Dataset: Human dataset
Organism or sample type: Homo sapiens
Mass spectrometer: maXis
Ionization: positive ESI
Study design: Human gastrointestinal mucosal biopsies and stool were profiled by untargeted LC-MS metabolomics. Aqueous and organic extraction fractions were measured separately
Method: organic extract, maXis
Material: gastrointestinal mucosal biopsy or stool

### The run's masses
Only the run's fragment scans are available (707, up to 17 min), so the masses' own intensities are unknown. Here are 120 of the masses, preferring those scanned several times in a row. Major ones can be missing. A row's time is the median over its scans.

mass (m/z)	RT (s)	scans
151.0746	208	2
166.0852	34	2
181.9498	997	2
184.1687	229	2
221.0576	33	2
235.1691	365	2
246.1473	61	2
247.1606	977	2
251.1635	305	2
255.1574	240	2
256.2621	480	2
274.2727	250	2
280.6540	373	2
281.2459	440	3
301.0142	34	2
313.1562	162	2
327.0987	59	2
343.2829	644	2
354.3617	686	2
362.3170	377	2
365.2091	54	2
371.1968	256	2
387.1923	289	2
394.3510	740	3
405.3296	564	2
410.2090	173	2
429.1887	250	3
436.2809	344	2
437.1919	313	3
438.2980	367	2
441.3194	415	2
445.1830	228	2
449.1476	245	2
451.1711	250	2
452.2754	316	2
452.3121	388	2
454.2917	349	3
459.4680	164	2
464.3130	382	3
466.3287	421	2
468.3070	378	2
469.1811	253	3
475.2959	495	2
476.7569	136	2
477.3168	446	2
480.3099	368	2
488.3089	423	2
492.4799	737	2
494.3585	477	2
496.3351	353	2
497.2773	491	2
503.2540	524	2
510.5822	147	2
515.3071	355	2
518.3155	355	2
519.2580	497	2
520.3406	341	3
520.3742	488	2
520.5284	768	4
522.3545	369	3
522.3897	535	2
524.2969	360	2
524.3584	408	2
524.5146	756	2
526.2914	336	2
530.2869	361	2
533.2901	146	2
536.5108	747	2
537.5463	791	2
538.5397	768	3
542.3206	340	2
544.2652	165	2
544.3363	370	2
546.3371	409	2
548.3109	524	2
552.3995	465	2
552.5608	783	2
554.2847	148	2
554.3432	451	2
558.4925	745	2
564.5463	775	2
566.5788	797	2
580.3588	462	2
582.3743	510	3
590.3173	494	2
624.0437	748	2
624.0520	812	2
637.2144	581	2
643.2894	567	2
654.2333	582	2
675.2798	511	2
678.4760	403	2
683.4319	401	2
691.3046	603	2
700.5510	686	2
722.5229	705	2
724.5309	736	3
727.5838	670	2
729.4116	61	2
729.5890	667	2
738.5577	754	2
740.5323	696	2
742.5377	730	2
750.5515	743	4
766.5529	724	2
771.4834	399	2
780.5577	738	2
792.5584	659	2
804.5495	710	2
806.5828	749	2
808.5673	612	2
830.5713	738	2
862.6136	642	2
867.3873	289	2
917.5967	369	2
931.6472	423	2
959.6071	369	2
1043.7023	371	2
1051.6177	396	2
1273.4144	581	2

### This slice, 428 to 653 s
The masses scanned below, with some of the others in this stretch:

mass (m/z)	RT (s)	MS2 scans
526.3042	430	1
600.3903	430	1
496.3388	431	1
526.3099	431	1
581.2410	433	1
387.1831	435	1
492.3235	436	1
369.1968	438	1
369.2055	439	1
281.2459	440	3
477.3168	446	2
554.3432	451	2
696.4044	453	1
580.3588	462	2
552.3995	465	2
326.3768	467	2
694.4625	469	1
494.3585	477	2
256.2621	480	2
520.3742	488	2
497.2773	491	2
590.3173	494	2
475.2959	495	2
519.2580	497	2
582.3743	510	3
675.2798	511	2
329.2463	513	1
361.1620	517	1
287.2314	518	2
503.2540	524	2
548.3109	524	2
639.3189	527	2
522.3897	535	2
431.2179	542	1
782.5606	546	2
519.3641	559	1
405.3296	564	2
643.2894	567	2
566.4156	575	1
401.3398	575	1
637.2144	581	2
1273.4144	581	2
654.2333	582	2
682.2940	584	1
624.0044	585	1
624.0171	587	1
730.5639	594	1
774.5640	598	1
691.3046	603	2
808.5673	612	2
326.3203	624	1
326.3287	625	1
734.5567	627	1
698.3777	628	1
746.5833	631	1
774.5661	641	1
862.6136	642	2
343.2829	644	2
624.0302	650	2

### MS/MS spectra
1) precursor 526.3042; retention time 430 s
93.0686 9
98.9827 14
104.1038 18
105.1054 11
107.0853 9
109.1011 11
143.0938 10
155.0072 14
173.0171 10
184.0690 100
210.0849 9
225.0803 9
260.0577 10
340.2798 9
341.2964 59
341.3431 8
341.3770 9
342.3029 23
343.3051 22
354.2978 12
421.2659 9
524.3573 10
Low-mass fragments fit 109.1011 C8H13+, 107.0853 C8H11+.

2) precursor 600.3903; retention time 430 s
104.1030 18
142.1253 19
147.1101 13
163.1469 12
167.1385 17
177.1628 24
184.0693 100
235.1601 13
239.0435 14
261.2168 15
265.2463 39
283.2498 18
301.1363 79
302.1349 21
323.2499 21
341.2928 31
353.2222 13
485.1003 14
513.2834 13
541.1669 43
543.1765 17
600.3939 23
No annotation.

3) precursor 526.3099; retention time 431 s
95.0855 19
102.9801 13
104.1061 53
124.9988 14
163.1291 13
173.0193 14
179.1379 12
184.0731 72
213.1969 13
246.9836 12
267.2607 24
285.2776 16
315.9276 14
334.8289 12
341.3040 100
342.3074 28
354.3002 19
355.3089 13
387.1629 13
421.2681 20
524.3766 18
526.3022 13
A weak lead: LPS 18:0, C24H48NO9P, [M+H]+. A better scan would help confirm this.

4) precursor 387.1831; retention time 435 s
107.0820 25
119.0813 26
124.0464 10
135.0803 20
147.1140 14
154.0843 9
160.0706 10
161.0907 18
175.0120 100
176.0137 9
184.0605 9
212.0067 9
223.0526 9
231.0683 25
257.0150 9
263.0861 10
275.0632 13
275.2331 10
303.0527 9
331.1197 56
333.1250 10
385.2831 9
Losses from the precursor: C4H8 to 331.1197.

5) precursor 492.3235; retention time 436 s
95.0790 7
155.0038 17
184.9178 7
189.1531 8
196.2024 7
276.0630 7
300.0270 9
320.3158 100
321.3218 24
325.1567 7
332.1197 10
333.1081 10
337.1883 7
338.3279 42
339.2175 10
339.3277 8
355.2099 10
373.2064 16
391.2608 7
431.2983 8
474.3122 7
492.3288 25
Formula candidates: C27H46N3O3S+ 0.18.

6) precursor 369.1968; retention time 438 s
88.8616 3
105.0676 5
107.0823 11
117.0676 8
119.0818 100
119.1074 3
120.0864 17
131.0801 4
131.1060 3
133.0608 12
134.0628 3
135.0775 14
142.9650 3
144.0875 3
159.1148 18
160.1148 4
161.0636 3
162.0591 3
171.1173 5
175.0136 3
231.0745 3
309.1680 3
Ion formula probably C22H26FN2O2+. A better scan would help confirm this.

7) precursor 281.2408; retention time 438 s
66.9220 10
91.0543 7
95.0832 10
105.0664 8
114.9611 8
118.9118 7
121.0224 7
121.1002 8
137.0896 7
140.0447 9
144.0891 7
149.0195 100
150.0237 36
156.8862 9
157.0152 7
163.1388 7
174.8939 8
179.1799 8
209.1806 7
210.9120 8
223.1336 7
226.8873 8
No annotation.

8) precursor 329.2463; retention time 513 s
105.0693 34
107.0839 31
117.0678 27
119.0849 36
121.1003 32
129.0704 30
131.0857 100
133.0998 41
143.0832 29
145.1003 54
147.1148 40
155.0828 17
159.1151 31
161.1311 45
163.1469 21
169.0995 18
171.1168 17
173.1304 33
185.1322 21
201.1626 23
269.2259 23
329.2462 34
Fragment formulas: 161.1311 C12H17+, 145.1003 C11H13+, 133.0998 C10H13+, 131.0857 C10H11+. Tentative: FA 22:6 (C22H32O2, [M+H]+).

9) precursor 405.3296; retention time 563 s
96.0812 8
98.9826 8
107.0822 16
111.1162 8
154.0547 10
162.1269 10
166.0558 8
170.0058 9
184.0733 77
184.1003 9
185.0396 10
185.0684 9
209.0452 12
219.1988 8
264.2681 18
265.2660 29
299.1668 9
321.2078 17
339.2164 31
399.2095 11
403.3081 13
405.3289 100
Low-mass fragments fit 162.1269 C11H16N+, 111.1162 C8H15+, 96.0812 C6H10N+.

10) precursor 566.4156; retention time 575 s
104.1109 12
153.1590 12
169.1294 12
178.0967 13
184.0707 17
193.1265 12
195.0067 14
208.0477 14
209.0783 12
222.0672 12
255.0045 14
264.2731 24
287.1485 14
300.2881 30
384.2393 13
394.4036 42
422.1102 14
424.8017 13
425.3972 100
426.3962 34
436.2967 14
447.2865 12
Fragment formulas: 425.3972 C27H53O3+, 394.4036 C26H52NO+, 300.2881 C18H38NO2+. Ion formula probably C29H61NO7P+.

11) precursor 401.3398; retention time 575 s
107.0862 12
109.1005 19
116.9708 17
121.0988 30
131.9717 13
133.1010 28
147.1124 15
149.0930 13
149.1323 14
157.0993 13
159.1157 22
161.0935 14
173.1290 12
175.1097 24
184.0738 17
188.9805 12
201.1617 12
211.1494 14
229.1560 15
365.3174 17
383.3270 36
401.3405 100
Losses from the precursor: H2O to 383.3270, 2 H2O to 365.3174. Low-mass fragments fit 149.1323 C11H17+, 133.1010 C10H13+, 109.1005 C8H13+, 107.0862 C8H11+.

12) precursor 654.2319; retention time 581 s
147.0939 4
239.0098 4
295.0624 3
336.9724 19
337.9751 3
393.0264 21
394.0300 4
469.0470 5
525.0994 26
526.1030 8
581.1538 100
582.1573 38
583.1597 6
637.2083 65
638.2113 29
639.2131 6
Formula candidates: C29H40N3O12S+ 0.12.

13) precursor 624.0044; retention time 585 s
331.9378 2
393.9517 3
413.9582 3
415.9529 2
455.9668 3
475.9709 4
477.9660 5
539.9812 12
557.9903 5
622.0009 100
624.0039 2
Reads as inorganic or metal-containing ion.

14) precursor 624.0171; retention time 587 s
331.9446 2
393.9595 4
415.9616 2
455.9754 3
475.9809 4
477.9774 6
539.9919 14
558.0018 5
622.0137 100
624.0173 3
Reads as inorganic or metal-containing ion.

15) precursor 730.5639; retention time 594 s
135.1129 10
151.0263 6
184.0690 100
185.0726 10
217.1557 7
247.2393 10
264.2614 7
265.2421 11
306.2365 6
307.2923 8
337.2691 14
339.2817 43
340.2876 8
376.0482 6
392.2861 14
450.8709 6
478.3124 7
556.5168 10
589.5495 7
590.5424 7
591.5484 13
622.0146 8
Ion formula probably C41H79NO7P+. The selected precursor is its M+2 isotope peak.

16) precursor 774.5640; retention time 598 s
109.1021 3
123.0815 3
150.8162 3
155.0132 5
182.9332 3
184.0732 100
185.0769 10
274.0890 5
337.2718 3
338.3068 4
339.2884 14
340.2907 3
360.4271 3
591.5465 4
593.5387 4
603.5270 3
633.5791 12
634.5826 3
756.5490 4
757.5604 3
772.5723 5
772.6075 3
Fragments: 633.5791 C41H77O4+, 339.2884 C21H39O3+. C42H81NO9P+; most likely C42H80NO9P as [M+H]+. No structure assigned. Likely class: Glycerophospholipids.

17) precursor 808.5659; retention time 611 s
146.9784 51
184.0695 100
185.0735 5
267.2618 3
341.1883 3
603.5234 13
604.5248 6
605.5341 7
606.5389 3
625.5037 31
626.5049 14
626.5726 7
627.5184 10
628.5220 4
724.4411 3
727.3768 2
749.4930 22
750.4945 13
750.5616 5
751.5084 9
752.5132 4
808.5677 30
Ion formula probably C42H83NO11P+. A better scan would help confirm this.

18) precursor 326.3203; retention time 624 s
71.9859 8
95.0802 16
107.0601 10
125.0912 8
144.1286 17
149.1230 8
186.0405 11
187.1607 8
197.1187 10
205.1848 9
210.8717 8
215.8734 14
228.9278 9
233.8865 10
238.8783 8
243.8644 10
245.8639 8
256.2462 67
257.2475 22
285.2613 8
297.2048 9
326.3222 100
No confident match or formula.

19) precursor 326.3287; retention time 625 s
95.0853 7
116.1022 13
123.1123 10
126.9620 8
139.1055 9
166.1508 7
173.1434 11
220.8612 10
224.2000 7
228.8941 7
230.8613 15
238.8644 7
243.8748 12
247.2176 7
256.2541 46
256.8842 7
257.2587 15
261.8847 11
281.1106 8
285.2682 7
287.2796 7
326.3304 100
Low-mass fragments fit 95.0853 C7H11+.

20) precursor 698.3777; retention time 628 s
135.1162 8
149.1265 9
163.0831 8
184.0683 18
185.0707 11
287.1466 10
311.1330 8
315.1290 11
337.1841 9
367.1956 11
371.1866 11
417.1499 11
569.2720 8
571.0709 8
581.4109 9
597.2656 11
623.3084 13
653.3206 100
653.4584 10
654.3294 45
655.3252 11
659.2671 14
Losses from the precursor: C2H7N to 653.3206. Low-mass fragments fit 149.1265 C6H17N2O2+, 135.1162 C10H15+.

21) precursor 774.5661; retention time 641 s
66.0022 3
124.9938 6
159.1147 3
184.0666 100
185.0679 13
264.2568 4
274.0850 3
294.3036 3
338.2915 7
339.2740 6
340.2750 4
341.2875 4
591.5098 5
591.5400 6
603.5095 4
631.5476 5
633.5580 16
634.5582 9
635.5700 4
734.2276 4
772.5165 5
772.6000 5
Ion formula probably C42H81NO9P+.

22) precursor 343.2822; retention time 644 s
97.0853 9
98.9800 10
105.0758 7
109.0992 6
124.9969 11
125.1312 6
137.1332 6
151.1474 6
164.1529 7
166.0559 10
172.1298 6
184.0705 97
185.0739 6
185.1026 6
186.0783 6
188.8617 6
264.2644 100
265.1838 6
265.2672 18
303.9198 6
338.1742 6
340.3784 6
Low-mass fragments fit 151.1474 C11H19+, 137.1332 C10H17+, 125.1312 C9H17+.

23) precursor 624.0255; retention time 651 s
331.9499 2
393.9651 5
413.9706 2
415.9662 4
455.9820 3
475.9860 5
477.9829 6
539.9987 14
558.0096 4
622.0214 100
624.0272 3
Reads as inorganic or metal-containing ion. A better scan would help confirm this.

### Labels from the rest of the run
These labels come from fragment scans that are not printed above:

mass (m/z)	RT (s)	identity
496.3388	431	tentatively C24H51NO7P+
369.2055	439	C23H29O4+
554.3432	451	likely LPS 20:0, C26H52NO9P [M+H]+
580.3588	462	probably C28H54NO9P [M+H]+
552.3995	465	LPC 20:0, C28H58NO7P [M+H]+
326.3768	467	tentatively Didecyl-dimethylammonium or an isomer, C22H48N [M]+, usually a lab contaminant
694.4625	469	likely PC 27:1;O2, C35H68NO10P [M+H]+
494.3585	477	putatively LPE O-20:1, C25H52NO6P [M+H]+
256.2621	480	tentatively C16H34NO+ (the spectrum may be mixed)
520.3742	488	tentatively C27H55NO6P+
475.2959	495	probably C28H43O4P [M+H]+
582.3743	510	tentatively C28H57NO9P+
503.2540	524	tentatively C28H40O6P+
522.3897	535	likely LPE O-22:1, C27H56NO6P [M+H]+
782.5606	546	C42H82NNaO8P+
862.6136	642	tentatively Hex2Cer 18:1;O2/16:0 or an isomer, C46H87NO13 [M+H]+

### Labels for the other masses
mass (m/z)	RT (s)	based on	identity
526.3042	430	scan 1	unknown
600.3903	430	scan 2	unknown
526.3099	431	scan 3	tentatively LPS 18:0, C24H48NO9P [M+H]+
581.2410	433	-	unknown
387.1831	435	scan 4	unknown
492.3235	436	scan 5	unknown
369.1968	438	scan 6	tentatively C22H26FN2O2+
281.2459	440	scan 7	unknown
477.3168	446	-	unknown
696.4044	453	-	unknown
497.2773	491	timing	probably [M+Na]+ of the molecule that gives 475.2959 (C28H43O4P)
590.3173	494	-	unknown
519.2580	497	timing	probably [M+2Na-H]+ of the molecule that gives 475.2959 (C28H43O4P)
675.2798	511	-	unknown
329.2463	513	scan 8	tentatively FA 22:6 or an isomer, C22H32O2 [M+H]+
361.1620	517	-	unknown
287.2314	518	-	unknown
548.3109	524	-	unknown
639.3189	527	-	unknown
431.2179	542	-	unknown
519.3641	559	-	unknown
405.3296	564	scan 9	unknown
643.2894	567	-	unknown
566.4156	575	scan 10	tentatively C29H61NO7P+
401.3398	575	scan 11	unknown
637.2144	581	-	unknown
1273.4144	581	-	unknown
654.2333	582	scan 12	unknown
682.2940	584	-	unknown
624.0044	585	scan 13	probably an inorganic or metal-containing ion
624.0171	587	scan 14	probably an inorganic or metal-containing ion
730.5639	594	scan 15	perhaps an isotope peak of C41H79NO7P+
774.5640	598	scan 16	probably C42H80NO9P [M+H]+
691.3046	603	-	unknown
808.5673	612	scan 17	tentatively C42H83NO11P+
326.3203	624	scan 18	unknown
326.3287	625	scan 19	unknown
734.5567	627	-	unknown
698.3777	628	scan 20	unknown
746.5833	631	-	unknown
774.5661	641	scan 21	tentatively C42H81NO9P+
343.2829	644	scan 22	unknown
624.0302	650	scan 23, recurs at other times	probably an inorganic or metal-containing ion (perhaps background, or a peak's tail)

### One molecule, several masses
- At 495 s, 3 masses probably come from one molecule, C28H43O4P: 475.2959 [M+H]+, 497.2773 [M+Na]+ and 519.2580 [M+2Na-H]+.